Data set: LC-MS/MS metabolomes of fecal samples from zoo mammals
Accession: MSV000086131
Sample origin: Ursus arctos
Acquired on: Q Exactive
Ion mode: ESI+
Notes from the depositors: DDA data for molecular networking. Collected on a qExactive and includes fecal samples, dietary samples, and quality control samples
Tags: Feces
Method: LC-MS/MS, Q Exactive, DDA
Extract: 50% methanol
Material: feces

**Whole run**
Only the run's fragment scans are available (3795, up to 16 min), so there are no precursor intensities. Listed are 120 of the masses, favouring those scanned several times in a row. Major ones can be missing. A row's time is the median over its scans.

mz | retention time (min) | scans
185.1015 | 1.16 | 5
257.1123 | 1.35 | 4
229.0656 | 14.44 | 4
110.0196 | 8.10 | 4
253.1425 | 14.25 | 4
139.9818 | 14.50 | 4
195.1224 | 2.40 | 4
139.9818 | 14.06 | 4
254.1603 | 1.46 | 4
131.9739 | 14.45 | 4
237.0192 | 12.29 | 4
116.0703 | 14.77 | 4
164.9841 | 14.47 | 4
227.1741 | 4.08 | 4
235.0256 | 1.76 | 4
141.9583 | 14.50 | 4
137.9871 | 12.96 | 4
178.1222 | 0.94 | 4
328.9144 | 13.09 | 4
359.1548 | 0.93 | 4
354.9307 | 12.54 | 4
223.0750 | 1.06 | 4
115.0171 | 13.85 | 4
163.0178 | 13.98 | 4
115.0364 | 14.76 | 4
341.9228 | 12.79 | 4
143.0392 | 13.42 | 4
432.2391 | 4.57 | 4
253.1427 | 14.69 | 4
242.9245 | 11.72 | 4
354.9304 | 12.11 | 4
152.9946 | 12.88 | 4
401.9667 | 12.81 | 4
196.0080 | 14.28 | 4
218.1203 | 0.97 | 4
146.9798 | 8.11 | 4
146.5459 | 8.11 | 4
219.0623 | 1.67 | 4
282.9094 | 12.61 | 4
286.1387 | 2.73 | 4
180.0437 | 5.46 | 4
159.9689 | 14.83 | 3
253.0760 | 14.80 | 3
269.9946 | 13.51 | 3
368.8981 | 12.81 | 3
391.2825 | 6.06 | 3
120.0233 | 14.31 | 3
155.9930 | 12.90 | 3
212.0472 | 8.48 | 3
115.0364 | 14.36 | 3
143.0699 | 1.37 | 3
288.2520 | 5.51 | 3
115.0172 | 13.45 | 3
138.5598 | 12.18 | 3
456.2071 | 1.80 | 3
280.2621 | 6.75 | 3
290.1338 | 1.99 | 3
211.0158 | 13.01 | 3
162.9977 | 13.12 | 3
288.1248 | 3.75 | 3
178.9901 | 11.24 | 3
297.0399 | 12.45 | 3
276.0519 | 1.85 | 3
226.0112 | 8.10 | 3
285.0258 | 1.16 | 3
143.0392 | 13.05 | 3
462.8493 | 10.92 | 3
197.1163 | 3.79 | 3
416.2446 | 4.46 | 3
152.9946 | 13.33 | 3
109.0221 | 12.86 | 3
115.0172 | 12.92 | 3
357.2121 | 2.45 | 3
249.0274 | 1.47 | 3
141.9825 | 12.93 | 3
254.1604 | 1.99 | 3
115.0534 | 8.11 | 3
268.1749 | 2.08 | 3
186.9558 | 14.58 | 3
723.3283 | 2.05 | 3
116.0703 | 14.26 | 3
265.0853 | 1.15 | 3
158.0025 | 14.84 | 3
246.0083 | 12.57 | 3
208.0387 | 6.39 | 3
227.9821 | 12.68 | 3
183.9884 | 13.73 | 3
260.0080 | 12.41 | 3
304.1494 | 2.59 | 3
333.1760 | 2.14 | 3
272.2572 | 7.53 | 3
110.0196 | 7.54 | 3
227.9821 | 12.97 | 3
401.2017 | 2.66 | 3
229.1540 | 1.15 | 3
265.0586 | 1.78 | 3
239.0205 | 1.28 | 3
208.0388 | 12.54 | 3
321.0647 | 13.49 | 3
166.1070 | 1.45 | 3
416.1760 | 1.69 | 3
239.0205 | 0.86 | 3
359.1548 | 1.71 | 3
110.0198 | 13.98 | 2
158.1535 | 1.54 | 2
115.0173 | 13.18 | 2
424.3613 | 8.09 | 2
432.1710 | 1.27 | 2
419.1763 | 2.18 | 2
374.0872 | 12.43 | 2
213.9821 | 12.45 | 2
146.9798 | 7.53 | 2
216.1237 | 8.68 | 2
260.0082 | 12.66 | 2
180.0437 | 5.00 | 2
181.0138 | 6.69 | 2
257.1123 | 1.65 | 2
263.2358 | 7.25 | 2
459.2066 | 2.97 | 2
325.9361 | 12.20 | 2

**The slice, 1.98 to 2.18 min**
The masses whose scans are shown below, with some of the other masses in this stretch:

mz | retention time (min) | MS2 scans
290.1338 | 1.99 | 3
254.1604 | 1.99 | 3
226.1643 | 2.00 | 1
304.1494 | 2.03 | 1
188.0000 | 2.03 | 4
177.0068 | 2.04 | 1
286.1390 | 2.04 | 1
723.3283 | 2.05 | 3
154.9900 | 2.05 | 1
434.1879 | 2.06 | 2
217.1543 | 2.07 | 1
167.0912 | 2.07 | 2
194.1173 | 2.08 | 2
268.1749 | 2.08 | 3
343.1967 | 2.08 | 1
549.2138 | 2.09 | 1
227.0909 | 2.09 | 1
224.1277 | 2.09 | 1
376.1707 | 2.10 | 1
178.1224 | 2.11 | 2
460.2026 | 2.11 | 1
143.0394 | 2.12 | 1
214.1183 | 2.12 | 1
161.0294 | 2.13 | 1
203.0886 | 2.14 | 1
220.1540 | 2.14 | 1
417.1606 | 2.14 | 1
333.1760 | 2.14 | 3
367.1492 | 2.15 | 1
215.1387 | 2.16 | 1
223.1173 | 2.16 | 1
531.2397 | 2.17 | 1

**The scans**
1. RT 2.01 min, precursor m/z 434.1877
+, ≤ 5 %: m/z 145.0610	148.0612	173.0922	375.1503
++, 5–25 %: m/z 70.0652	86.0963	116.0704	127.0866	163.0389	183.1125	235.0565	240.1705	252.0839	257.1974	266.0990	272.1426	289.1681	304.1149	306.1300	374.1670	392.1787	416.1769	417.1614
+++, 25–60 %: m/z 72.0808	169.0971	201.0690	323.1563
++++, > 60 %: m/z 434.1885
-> C17H32N5O4S2+; most likely C17H31N5O4S2 as [M+H]+. No structure assigned. (p = 0.84).
Fragment ions:
- 70.0652 C4H8N+
- 72.0808 C4H10N+
- 86.0963 C5H12N+
- 116.0704 C5H10NO2+
- 127.0866 C6H11N2O+
- 145.0610 C5H9N2O3+
- 163.0389 C9H7O3+
- 169.0971 C8H13N2O2+
- 173.0922 C7H13N2O3+
- 183.1125 C9H15N2O2+
- 240.1705 C12H22N3O2+
- 257.1974 C12H25N4O2+
- 266.0990 C9H20N3O2S2+
- 272.1426 C12H22N3O2S+
- 289.1681 C12H25N4O2S+
- 304.1149 C12H22N3O2S2+
- 306.1300 C12H24N3O2S2+
- 323.1563 C12H27N4O2S2+
- 374.1670 C15H28N5O2S2+ (loss of C2H4O2)
- 375.1503 C15H27N4O3S2+ (loss of C2H5NO)
- 392.1787 C15H30N5O3S2+ (loss of C2H2O)
- 416.1769 C17H30N5O3S2+ (loss of H2O)
- 417.1614 C17H29N4O4S2+ (loss of NH3)
- 434.1885 C17H32N5O4S2+ (precursor)

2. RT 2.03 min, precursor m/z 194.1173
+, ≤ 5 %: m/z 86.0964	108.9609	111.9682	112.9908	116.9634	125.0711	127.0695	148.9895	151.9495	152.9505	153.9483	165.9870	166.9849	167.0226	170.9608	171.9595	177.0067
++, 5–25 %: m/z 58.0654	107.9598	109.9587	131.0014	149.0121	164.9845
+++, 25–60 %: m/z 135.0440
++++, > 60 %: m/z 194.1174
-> Best ion formula, uncertain: C11H16NO2+.

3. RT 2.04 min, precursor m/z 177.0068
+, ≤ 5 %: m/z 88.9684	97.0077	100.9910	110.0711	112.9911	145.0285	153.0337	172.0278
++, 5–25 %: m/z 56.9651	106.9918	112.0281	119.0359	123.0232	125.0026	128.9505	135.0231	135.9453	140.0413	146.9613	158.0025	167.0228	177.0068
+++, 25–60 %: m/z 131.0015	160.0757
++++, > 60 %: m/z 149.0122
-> Likely calcium adduct ion: CaC5H8NO2Na+. (p = 0.77)

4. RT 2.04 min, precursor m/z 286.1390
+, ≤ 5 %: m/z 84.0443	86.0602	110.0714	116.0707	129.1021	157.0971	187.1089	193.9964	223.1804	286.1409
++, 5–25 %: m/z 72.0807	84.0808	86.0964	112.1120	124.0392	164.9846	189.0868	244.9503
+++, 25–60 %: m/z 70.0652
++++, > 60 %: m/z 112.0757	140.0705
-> C12H20N3O5+; most likely C12H19N3O5 as [M+H]+. No structure assigned. (p = 0.95).
Fragment ions:
- 70.0652 C4H8N+
- 72.0807 C4H10N+
- 84.0443 C4H6NO+
- 84.0808 C5H10N+
- 86.0964 C5H12N+
- 112.0757 C6H10NO+
- 112.1120 C7H14N+
- 124.0392 C6H6NO2+
- 140.0705 C7H10NO2+
- 157.0971 C7H13N2O2+
- 189.0868 C7H13N2O4+ (loss of C5H7NO)
- 286.1409 C12H20N3O5+ (precursor)
Ranked candidates for C12H19N3O5 [M+H]+:
- CC(=O)N1CCCC1C(=O)NC(CCC(N)=O)C(=O)O (in silico), p=15%
- none of these, p=85%

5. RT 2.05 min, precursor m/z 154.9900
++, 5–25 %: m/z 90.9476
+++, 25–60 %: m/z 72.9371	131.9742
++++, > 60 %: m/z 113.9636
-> Likely inorganic or metal-containing ion. (p = 0.80)

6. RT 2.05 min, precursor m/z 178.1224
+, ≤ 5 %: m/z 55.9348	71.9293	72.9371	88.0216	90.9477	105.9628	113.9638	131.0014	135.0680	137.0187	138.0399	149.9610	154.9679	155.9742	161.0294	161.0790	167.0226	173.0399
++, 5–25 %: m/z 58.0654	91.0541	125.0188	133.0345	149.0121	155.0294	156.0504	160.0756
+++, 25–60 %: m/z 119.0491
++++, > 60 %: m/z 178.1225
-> Best ion formula, uncertain: C11H16NO+.

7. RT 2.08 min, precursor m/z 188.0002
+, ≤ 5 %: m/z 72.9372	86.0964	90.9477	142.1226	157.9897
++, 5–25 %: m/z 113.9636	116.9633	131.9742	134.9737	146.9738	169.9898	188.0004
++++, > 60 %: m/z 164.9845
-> Likely inorganic or metal-containing ion. (p = 0.80)

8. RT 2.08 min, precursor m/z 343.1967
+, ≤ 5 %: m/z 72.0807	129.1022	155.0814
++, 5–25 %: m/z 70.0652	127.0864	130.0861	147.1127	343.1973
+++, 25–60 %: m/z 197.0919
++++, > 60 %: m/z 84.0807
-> Best ion formula, uncertain: C15H27N4O5+. This ion alone may not settle the call. (p = 0.65).
Fragment ions:
- 70.0652 C4H8N+
- 84.0807 C5H10N+
- 127.0864 C6H11N2O+
- 130.0861 C6H12NO2+
- 147.1127 C6H15N2O2+
- 155.0814 C7H11N2O2+
- 197.0919 C9H13N2O3+
- 343.1973 C15H27N4O5+ (precursor)

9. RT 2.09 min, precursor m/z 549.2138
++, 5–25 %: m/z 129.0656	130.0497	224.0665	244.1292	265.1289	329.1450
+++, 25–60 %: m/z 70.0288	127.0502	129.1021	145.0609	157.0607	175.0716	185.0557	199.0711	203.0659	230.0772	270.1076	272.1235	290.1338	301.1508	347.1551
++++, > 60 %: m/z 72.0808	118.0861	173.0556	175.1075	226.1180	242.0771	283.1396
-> Low-mass fragments fit 173.0556 C6H9N2O4+, 157.0607 C6H9N2O3+, 145.0609 C5H9N2O3+, 130.0497 C5H8NO3+, 129.1021 C6H13N2O+, 129.0656 C5H9N2O2+, 127.0502 C5H7N2O2+, 118.0861 C5H12NO2+, 72.0808 C4H10N+, 70.0288 C3H4NO+. No formula scored well. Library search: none.

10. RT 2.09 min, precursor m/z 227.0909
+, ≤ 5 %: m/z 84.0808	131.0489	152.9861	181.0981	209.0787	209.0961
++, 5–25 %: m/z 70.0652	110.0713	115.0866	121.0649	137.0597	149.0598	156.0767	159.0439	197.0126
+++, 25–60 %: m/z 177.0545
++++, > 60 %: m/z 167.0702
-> C11H15O5+; most likely C11H14O5 as [M+H]+. No structure assigned. (p = 0.95).
Fragment ions:
- 121.0649 C8H9O+
- 137.0597 C8H9O2+ (loss of C3H6O3)
- 149.0598 C9H9O2+ (loss of C2H6O3)
- 159.0439 C10H7O2+
- 167.0702 C9H11O3+ (loss of C2H4O2)
- 177.0545 C10H9O3+

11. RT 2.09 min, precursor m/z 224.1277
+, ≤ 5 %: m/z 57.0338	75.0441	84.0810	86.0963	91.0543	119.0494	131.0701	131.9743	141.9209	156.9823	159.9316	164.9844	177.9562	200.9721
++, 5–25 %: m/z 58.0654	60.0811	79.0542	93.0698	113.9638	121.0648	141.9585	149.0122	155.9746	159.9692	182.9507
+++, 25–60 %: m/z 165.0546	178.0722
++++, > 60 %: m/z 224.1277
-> Best ion formula, uncertain: C12H18NO3+. A better scan would help confirm this.

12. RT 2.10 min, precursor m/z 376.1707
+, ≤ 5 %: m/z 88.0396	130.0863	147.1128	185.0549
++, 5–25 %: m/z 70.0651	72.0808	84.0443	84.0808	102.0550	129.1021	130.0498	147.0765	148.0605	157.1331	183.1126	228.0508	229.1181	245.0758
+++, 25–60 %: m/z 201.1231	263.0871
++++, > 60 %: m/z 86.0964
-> Tentatively Ile-Asp-Glu, CCC(C)C(N)C(=O)NC(CC(=O)O)C(=O)NC(CCC(=O)O)C(=O)O or a related isomer (C15H25N3O8, [M+H]+). (p = 0.52). Class: Polypeptides.
Fragment ions:
- 70.0651 C4H8N+
- 72.0808 C4H10N+
- 84.0443 C4H6NO+
- 84.0808 C5H10N+
- 86.0964 C5H12N+
- 88.0396 C3H6NO2+
- 102.0550 C4H8NO2+
- 129.1021 C6H13N2O+
- 130.0498 C5H8NO3+
- 147.0765 C5H11N2O3+
- 147.1128 C6H15N2O2+
- 148.0605 C5H10NO4+
- 157.1331 C8H17N2O+
- 183.1126 C9H15N2O2+
- 201.1231 C9H17N2O3+
- 228.0508 C9H10NO6+
- 229.1181 C10H17N2O4+
- 245.0758 C9H13N2O6+
- 263.0871 C9H15N2O7+
Ranked candidates for C15H25N3O8 [M+H]+:
- Ile-Asp-Glu, CCC(C)C(N)C(=O)NC(CC(=O)O)C(=O)NC(CCC(=O)O)C(=O)O, p=38%
- Leu-Asp-Glu, CC(C)CC(N)C(=O)NC(CC(=O)O)C(=O)NC(CCC(=O)O)C(=O)O, p=5%
- none of these, p=57%

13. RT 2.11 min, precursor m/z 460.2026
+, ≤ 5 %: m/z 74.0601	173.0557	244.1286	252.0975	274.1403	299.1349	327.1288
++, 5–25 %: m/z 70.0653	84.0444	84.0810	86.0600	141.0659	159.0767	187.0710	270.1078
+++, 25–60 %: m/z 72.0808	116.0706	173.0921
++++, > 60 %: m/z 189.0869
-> Low-mass fragments fit 173.0921 C7H13N2O3+, 159.0767 C6H11N2O3+, 141.0659 C6H9N2O2+, 116.0706 C5H10NO2+, 86.0600 C4H8NO+, 84.0810 C5H10N+, 84.0444 C4H6NO+, 72.0808 C4H10N+, 70.0653 C4H8N+. No formula scored well. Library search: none.

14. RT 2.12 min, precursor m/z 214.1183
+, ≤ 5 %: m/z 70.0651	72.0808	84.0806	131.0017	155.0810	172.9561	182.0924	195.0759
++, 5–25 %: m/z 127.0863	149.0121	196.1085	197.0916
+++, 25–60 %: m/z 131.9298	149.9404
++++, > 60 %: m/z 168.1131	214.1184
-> Mass differences fit NH3 to 197.0916, CH2O2 to 168.1131. Low-mass fragments fit 168.1131 C8H14N3O+, 127.0863 C6H11N2O+, 72.0808 C4H10N+. No formula scored well. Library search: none.

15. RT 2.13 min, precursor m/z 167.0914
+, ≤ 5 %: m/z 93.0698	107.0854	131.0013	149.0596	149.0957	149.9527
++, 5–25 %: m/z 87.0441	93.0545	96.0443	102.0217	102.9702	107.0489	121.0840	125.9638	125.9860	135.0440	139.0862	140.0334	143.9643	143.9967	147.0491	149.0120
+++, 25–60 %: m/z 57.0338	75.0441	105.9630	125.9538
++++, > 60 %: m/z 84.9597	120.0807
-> Low-mass fragments fit 96.0443 C5H6NO+, 93.0545 C3H9O3+, 75.0441 C3H7O2+. No formula scored well. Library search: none.

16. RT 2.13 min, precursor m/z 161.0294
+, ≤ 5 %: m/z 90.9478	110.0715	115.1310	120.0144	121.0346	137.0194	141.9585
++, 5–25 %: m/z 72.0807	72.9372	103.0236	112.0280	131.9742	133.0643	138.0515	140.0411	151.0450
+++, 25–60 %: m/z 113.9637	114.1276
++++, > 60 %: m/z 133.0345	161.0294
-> Mass differences fit CO to 133.0345. No formula scored well. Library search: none.

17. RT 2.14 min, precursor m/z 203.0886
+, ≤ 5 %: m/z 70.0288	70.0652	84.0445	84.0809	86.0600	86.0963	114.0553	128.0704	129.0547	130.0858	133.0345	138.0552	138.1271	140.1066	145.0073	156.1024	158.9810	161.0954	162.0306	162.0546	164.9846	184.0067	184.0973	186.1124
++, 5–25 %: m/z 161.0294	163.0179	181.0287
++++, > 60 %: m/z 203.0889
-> Low-mass fragments fit 129.0547 C6H9O3+, 128.0704 C6H10NO2+, 86.0600 C4H8NO+, 84.0809 C5H10N+, 84.0445 C4H6NO+, 70.0652 C4H8N+, 70.0288 C3H4NO+. No formula scored well. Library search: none.

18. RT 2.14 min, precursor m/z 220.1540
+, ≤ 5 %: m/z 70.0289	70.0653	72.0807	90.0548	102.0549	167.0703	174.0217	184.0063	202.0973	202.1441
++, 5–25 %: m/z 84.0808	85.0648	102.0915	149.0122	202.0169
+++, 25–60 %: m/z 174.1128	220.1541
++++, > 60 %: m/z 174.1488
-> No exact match. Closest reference: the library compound, CC(C)C(NC(C)C(O)O)C(=O)O ([M+H]+ 192.1230), shifted by +28.0313 (+C2H4). Likely C10H21NO4, observed as [M+H]+. The formula is firmer than the structure.
Fragment ions:
- 72.0807 C4H10N+
- 84.0808 C5H10N+
- 102.0915 C5H12NO+
- 174.1128 C8H16NO3+ (loss of C2H6O)
- 174.1488 C9H20NO2+ (loss of CH2O2)
- 202.1441 C10H20NO3+ (loss of H2O)
- 220.1541 C10H22NO4+ (precursor)

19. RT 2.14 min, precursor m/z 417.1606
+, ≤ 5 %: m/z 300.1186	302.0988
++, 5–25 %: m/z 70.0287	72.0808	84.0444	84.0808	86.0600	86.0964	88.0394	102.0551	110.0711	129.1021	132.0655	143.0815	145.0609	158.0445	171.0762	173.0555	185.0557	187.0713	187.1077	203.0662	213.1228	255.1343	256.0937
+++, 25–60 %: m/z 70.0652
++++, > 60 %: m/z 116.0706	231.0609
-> Appears at about the same time as scan 1, and the two masses fit one molecule, C17H31N5O4S2, as [M+H]+ there and [M+H-NH3]+ here. So this ion is probably C17H29N4O4S2+.
Fragment ions:
- 70.0287 C3H4NO+
- 70.0652 C4H8N+
- 72.0808 C4H10N+
- 84.0444 C4H6NO+
- 84.0808 C5H10N+
- 86.0600 C4H8NO+
- 86.0964 C5H12N+
- 88.0394 C3H6NO2+
- 102.0551 C4H8NO2+
- 110.0711 C5H8N3+
- 116.0706 C5H10NO2+
- 129.1021 C6H13N2O+
- 132.0655 C5H10NO3+
- 143.0815 C6H11N2O2+
- 145.0609 C5H9N2O3+
- 158.0445 C6H8NO4+
- 171.0762 C7H11N2O3+
- 173.0555 C6H9N2O4+
- 185.0557 C7H9N2O4+
- 187.0713 C7H11N2O4+
- 187.1077 C8H15N2O3+
- 203.0662 C8H15N2S2+
- 213.1228 C10H17N2O3+
- 231.0609 C9H15N2OS2+
- 255.1343 C12H19N2O4+
- 256.0937 C11H18N3S2+
- 300.1186 C13H22N3OS2+
- 302.0988 C12H20N3O2S2+

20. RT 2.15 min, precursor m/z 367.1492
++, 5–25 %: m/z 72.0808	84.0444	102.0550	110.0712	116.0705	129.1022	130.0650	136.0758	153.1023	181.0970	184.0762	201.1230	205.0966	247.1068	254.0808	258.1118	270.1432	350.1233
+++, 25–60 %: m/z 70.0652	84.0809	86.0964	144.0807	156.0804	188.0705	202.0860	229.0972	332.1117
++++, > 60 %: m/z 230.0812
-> Tentatively 1-beta-D-Glucopyranosyl-L-tryptophan, NC(Cc1cn(C2OC(CO)C(O)C(O)C2O)c2ccccc12)C(=O)O or a related isomer (C17H22N2O7, [M+H]+). (p = 0.69).
Fragment ions:
- 70.0652 C4H8N+
- 72.0808 C4H10N+
- 84.0444 C4H6NO+
- 84.0809 C5H10N+
- 86.0964 C5H12N+
- 102.0550 C4H8NO2+
- 116.0705 C5H10NO2+
- 129.1022 C6H13N2O+
- 130.0650 C9H8N+
- 136.0758 C8H10NO+
- 144.0807 C10H10N+
- 153.1023 C8H13N2O+
- 156.0804 C11H10N+
- 181.0970 C9H13N2O2+
- 184.0762 C12H10NO+
- 188.0705 C11H10NO2+
- 201.1230 C9H17N2O3+
- 202.0860 C12H12NO2+
- 205.0966 C11H13N2O2+
- 229.0972 C13H13N2O2+
- 230.0812 C13H12NO3+
- 247.1068 C13H15N2O3+
- 254.0808 C15H12NO3+
- 258.1118 C15H16NO3+
- 332.1117 C17H18NO6+ (loss of H2O + NH3)
- 350.1233 C17H20NO7+ (loss of NH3)

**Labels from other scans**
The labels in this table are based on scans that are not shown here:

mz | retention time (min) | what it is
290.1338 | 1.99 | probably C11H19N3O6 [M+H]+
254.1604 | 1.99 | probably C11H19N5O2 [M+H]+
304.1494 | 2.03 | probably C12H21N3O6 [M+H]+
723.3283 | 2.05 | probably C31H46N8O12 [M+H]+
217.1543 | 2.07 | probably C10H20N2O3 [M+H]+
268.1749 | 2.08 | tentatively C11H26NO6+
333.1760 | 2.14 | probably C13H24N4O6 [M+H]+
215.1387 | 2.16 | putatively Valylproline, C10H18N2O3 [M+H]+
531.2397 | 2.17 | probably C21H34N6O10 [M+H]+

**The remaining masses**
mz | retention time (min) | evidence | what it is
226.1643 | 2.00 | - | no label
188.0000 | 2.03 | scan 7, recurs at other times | probably an inorganic or metal-containing ion (perhaps background, or a peak's tail)
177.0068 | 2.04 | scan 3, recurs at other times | probably a calcium adduct ion (perhaps background, or a peak's tail)
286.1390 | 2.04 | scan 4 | probably C12H19N3O5 [M+H]+
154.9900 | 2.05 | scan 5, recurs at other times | probably an inorganic or metal-containing ion (perhaps background, or a peak's tail)
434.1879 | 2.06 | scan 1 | probably C17H31N5O4S2 [M+H]+
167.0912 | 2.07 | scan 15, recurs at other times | no label (perhaps background, or a peak's tail)
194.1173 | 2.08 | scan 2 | tentatively C11H16NO2+
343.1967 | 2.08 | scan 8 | tentatively C15H27N4O5+
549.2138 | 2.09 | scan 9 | no label
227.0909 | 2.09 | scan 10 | probably C11H14O5 [M+H]+
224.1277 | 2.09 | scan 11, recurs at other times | tentatively C12H18NO3+ (perhaps background, or a peak's tail)
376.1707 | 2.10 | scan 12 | tentatively Ile-Asp-Glu or an isomer, C15H25N3O8 [M+H]+
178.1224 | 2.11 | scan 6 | tentatively C11H16NO+
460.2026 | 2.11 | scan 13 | no label
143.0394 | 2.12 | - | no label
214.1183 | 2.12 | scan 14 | no label
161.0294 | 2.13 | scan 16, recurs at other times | no label (perhaps background, or a peak's tail)
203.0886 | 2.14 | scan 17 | no label
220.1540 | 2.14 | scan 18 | probably C10H21NO4 [M+H]+
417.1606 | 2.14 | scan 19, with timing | probably [M+H-NH3]+ of the molecule that gives 434.1879 (C17H31N5O4S2)
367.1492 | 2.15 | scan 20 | tentatively 1-beta-D-Glucopyranosyl-L-tryptophan or an isomer, C17H22N2O7 [M+H]+
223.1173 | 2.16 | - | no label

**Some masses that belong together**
- At 2.06 min, 2 masses probably come from one molecule, C17H31N5O4S2: 434.1879 [M+H]+ and 417.1606 [M+H-NH3]+.